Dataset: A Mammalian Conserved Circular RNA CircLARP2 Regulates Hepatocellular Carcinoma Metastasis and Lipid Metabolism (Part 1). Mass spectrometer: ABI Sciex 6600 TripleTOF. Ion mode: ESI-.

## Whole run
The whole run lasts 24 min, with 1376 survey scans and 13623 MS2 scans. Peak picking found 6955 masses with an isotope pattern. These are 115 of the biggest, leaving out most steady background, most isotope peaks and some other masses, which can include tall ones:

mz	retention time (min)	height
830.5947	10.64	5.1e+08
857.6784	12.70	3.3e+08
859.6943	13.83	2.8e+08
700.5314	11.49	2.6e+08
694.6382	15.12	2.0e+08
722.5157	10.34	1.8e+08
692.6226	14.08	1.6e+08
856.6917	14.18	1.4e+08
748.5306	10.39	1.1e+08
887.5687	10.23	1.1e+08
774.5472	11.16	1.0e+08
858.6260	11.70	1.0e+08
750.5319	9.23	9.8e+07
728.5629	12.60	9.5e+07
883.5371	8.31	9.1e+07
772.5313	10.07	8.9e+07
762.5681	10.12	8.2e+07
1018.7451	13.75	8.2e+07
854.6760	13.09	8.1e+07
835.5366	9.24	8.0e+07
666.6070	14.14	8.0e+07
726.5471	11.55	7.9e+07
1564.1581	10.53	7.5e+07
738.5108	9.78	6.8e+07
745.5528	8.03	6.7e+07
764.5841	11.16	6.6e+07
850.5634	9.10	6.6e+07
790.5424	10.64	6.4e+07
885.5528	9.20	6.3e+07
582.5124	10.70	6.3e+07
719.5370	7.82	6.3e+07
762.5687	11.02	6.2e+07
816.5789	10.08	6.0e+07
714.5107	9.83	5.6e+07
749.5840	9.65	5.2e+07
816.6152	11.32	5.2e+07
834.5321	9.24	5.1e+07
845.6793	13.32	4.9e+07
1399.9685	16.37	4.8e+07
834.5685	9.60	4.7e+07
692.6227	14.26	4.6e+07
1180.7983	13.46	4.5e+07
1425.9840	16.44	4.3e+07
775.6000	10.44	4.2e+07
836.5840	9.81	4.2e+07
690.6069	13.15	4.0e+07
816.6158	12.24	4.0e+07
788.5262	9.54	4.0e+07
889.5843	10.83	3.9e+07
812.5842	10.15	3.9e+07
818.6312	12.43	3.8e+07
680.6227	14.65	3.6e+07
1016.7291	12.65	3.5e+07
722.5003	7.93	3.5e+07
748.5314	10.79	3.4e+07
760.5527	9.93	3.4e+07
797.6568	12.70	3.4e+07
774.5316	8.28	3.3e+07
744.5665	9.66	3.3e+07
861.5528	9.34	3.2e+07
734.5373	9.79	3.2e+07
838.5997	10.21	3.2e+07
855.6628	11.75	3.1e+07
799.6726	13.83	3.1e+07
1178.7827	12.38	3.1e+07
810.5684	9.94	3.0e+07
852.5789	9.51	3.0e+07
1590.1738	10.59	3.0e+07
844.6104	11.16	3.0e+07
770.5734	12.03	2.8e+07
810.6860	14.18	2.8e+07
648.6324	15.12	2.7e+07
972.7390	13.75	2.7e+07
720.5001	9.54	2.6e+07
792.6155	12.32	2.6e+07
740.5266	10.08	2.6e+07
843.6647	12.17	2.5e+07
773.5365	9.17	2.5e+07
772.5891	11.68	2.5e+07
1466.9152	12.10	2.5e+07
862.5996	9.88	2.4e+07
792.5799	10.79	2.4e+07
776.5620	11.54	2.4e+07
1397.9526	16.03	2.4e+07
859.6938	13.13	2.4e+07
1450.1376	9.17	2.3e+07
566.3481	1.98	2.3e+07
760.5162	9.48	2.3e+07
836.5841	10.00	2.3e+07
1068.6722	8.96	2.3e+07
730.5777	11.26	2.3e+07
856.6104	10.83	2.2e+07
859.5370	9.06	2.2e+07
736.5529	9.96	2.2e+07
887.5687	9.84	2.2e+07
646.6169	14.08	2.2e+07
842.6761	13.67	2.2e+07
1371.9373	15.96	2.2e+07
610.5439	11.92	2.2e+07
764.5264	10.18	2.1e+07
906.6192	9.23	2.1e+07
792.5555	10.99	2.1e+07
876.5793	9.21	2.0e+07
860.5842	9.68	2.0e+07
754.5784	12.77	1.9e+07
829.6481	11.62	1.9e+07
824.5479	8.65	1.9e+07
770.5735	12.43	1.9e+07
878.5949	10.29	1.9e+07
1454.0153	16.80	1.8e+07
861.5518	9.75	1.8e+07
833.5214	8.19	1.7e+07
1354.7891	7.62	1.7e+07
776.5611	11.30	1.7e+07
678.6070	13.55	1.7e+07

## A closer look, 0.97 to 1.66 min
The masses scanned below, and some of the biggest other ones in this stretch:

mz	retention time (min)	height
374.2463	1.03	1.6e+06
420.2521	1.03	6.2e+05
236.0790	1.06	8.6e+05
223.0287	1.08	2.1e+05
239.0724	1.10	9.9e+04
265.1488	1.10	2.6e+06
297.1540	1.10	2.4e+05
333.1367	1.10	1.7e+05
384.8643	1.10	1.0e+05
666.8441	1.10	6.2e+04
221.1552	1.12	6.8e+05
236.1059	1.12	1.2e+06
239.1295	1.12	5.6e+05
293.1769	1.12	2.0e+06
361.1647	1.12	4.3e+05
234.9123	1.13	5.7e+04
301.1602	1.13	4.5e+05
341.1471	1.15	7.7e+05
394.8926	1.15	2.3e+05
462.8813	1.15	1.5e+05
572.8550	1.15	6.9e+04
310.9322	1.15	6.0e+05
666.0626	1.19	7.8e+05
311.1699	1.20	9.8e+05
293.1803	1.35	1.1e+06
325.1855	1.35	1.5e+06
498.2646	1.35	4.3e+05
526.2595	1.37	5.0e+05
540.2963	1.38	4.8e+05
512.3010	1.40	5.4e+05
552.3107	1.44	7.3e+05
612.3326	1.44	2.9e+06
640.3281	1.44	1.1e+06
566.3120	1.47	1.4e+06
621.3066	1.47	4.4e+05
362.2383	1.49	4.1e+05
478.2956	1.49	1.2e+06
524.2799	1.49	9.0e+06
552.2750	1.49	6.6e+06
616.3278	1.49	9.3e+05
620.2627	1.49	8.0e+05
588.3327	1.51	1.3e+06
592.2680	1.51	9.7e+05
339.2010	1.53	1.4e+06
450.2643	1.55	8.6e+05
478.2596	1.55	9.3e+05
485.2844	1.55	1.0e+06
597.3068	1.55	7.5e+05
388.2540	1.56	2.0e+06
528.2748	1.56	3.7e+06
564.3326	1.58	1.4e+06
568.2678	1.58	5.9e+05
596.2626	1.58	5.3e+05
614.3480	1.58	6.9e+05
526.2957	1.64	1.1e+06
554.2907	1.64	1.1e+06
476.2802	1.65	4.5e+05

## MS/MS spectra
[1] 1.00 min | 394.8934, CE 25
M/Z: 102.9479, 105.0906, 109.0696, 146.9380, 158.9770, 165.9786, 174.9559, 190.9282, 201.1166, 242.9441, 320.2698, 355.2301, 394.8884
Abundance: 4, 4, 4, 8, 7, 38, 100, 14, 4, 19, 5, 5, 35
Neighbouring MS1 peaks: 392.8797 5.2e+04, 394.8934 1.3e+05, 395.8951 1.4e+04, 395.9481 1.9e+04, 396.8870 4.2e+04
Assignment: Reads as inorganic or metal-containing ion. (p = 0.80)

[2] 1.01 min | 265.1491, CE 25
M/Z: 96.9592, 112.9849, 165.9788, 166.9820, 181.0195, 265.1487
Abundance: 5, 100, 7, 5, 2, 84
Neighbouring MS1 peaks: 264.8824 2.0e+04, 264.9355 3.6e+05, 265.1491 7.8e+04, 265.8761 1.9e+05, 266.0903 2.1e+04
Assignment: Best ion formula, uncertain: C12H25O4S-. A better scan would help confirm this. Much of the strong signal is not assigned to this ion. The spectrum may be mixed.

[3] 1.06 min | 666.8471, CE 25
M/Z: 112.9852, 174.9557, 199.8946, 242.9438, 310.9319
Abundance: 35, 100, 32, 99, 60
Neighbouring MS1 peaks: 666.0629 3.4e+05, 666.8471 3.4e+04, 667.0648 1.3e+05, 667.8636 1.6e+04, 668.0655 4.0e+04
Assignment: Reads as inorganic or metal-containing ion. (p = 0.65) The spectrum may be mixed.

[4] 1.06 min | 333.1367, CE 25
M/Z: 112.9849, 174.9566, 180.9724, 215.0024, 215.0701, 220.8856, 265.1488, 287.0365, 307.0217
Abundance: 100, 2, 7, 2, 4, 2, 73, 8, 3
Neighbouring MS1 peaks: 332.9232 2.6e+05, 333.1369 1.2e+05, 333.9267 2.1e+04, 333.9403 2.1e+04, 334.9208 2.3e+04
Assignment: Best ion formula, uncertain: C13H26NaO6S-. Another ion of the same compound would help confirm this. The spectrum may be mixed.

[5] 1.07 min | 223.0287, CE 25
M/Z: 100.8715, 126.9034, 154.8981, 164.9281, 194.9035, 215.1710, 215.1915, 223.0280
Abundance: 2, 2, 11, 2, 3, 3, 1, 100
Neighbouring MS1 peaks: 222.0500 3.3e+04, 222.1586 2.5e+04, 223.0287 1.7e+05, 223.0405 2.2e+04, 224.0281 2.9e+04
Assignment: Reads as inorganic or metal-containing ion. (p = 0.65)

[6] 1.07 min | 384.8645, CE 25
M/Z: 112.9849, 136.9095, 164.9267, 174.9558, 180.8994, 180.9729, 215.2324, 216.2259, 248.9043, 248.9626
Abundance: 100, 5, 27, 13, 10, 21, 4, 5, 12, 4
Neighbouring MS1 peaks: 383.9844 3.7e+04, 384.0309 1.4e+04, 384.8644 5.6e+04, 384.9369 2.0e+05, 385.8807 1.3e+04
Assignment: Reads as inorganic or metal-containing ion. (p = 0.80) The spectrum may be mixed.

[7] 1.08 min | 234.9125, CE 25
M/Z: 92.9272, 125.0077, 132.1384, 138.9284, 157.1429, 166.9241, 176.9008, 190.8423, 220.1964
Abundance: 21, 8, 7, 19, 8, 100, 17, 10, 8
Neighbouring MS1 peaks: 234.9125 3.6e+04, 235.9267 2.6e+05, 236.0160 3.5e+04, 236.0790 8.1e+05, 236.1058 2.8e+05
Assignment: Reads as inorganic or metal-containing ion. (p = 0.80)

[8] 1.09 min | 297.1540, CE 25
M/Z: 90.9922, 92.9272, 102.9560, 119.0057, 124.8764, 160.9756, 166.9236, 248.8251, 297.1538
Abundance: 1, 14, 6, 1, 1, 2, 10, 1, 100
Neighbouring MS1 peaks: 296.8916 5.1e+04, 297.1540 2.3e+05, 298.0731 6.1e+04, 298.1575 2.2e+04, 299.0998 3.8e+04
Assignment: Reads as inorganic or metal-containing ion. (p = 0.80)

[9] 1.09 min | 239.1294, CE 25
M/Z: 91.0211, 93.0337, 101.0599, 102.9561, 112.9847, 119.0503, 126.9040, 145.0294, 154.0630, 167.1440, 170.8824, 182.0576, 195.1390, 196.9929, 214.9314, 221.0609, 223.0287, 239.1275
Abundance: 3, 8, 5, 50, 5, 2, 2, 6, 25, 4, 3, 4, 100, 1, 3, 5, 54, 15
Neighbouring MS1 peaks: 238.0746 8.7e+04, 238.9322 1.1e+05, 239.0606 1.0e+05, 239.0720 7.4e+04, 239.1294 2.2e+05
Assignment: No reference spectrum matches. No formula scored well. Neutral losses: CO2 to 195.1390. The spectrum may be mixed.

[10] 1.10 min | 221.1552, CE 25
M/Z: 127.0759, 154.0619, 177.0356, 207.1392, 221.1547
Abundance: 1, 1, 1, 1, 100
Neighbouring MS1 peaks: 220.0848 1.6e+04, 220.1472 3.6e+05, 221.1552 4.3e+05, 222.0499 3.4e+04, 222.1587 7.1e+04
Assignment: Best ion formula, uncertain: C14H21O2-. A better scan would help confirm this. (p = 0.86).
Peaks:
- 221.1547: C14H21O2- (precursor)
- 207.1392: C13H19O2- (CH2 lost)
- 127.0759: C7H11O2- (C7H10 lost)

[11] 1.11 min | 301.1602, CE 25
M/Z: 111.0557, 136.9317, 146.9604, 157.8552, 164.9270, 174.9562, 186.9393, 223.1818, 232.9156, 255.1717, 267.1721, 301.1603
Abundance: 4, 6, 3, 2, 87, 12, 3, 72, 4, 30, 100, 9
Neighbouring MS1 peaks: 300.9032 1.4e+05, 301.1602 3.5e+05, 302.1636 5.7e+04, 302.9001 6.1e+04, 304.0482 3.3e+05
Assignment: Ion C14H25N2O3S-, likely [M-H]- of C14H26N2O3S; structure open. (p = 0.97). Class: Carboxylic acids and derivatives.
Chance of each structure for C14H26N2O3S [M-H]-:
- 2-[(2-octyl-1,3-thiazolidine-4-carbonyl)amino]acetic acid, CCCCCCCCC1NC(C(=O)NCC(=O)O)CS1: 0.10
- none of these: 0.90
Peaks:
- 301.1603: C14H25N2O3S- (precursor)
- 267.1721: C14H23N2O3- (H2S lost)
- 255.1717: C13H23N2O3- (CH2S lost)
- 223.1818: C13H23N2O- (CH2O2S lost)

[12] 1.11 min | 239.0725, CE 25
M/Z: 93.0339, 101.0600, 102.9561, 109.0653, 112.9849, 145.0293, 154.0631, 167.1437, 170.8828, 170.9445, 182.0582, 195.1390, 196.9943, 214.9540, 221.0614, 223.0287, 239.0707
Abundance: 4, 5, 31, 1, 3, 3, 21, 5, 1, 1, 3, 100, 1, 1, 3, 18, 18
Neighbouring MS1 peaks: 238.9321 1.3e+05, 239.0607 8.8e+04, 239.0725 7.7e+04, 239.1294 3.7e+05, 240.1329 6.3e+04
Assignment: Best ion formula, uncertain: C15H11O3-. Much of the strong signal is not assigned to this ion. The spectrum may be mixed.

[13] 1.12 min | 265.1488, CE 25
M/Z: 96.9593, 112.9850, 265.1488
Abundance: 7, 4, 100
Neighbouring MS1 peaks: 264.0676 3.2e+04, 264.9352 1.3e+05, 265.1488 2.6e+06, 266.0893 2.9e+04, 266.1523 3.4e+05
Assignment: Best ion formula, uncertain: C12H25O4S-. A better scan would help confirm this.

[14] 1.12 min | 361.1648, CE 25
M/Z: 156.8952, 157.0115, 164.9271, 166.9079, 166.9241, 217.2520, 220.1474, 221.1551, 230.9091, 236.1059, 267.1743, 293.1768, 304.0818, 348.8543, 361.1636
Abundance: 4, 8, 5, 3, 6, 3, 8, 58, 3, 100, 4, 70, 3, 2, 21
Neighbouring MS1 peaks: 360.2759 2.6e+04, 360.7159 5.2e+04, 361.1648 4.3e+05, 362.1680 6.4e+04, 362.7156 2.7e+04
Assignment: Ion C18H26NaO6-, likely [M-H+HCOONa]- of C17H26O4; structure open. Another ion of the same compound would help confirm this. (p = 0.90).
Peaks:
- 361.1636: C18H26NaO6- (precursor)
- 293.1768: C17H25O4- (CHNaO2 lost)
- 236.1059: C13H16O4-•
- 221.1551: C14H21O2-
- 157.0115: C4H6NaO5-

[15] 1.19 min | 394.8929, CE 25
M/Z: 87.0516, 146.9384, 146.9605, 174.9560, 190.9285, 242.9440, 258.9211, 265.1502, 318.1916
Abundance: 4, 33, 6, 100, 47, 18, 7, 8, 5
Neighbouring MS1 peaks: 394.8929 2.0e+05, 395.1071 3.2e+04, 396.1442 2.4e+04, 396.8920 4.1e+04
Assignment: Reads as inorganic or metal-containing ion. (p = 0.80)

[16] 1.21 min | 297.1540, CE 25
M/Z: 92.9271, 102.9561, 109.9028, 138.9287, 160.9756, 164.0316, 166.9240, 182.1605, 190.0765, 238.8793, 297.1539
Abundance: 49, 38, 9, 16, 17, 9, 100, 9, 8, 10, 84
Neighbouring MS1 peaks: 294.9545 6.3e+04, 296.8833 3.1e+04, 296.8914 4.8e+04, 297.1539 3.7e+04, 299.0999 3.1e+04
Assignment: Reads as inorganic or metal-containing ion. (p = 0.80) The spectrum may be mixed.

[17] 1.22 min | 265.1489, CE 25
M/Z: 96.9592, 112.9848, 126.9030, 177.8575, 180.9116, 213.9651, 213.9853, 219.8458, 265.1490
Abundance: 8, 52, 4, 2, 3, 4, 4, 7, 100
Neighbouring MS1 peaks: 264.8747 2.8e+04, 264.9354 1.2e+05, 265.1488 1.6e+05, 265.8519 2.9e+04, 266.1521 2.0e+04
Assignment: Best ion formula, uncertain: C12H25O4S-.

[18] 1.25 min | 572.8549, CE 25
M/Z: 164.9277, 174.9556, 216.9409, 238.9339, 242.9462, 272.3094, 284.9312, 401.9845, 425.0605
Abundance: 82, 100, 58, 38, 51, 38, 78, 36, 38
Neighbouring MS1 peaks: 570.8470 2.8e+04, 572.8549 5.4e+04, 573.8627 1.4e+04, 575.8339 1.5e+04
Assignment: Reads as inorganic or metal-containing ion. (p = 0.65)

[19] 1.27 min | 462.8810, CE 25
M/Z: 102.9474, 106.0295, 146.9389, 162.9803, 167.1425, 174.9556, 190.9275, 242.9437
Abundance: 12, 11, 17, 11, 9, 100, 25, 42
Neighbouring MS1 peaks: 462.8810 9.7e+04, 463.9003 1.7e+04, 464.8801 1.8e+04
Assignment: Reads as inorganic or metal-containing ion. (p = 0.80)

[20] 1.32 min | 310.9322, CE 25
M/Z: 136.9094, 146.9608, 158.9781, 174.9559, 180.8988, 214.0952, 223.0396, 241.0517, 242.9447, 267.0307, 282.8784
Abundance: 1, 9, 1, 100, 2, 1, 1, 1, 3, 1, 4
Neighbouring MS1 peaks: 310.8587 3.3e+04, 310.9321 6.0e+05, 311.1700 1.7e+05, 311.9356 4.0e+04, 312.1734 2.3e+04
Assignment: Reads as inorganic or metal-containing ion. (p = 0.80)

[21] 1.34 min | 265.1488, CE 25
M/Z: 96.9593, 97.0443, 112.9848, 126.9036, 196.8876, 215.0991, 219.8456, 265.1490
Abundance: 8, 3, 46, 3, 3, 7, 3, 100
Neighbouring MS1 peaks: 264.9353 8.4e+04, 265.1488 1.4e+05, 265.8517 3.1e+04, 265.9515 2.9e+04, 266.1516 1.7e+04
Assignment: Best ion formula, uncertain: C12H25O4S-.

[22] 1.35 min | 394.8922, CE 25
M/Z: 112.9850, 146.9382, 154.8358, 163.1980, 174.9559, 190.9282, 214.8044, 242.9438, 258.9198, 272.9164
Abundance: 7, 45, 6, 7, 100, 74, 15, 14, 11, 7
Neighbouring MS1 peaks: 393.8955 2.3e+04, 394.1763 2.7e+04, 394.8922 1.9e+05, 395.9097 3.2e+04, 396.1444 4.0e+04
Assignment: Reads as inorganic or metal-containing ion. (p = 0.80)

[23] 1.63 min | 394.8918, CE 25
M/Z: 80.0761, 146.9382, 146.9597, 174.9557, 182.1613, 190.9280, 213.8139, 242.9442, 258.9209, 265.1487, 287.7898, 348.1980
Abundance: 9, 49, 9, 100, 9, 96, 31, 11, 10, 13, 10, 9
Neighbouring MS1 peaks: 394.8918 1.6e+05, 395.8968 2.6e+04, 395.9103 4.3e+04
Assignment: Reads as inorganic or metal-containing ion. (p = 0.80)

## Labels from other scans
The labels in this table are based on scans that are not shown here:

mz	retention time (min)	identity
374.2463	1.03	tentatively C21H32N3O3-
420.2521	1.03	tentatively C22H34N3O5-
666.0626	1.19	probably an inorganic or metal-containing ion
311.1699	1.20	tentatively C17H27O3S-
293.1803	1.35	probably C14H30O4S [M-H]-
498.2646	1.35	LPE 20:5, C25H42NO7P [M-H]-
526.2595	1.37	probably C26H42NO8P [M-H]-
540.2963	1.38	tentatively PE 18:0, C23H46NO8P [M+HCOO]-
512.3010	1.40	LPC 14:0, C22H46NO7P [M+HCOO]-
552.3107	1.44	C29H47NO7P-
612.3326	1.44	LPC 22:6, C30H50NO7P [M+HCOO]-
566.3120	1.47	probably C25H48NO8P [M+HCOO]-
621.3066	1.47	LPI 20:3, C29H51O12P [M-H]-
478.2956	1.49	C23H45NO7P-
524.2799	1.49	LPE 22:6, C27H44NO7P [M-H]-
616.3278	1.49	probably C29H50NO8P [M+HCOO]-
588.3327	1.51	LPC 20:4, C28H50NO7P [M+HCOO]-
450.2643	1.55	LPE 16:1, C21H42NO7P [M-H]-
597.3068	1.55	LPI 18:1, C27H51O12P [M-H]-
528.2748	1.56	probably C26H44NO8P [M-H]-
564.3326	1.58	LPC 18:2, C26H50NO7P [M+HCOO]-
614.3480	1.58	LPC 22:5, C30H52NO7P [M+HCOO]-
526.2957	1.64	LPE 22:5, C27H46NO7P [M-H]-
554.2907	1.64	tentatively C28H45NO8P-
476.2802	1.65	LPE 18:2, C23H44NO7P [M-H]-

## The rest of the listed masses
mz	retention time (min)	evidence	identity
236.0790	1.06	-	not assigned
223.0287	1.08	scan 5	probably an inorganic or metal-containing ion
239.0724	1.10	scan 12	tentatively C15H11O3- (the spectrum may be mixed)
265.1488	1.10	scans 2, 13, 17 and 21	tentatively C12H25O4S- (the spectrum may be mixed)
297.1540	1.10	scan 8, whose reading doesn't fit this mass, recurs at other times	not assigned (perhaps background, or a peak's tail)
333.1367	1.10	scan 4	tentatively C13H26NaO6S- (the spectrum may be mixed)
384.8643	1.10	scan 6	probably an inorganic or metal-containing ion
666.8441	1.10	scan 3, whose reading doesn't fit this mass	not assigned
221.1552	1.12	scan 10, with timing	C14H21O2-, probably an in-source fragment of the molecule that gives 361.1647 (C17H26O4)
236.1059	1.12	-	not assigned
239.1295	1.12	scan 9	not assigned
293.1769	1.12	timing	probably [M-H]- of the molecule that gives 361.1647 (C17H26O4)
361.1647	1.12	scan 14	probably C17H26O4 [M-H+HCOONa]-
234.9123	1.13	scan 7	probably an inorganic or metal-containing ion
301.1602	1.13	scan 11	probably C14H26N2O3S [M-H]-
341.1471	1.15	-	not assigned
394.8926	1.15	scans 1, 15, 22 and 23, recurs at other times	probably an inorganic or metal-containing ion (perhaps background, or a peak's tail)
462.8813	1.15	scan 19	probably an inorganic or metal-containing ion
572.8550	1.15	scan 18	probably an inorganic or metal-containing ion
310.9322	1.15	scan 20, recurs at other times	probably an inorganic or metal-containing ion (perhaps background, or a peak's tail)
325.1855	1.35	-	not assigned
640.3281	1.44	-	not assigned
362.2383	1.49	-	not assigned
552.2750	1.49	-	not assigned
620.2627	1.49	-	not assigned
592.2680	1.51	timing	probably [M-H+HCOONa]- of the molecule that gives 524.2799 (LPE 22:6)
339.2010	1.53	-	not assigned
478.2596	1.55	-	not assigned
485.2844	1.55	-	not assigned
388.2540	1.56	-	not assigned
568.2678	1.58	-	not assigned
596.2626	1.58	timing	probably [M-H+HCOONa]- of the molecule that gives 528.2748 (C26H44NO8P)

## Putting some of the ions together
- At 1.12 min, 3 masses probably come from one molecule, C17H26O4: 361.1647 [M-H+HCOONa]-, 293.1769 [M-H]- and 221.1552 fragment.
- At 1.49 min, 2 masses probably come from one molecule, LPE 22:6 (C27H44NO7P): 524.2799 [M-H]- and 592.2680 [M-H+HCOONa]-.
- At 1.56 min, 2 masses probably come from one molecule, C26H44NO8P: 528.2748 [M-H]- and 596.2626 [M-H+HCOONa]-.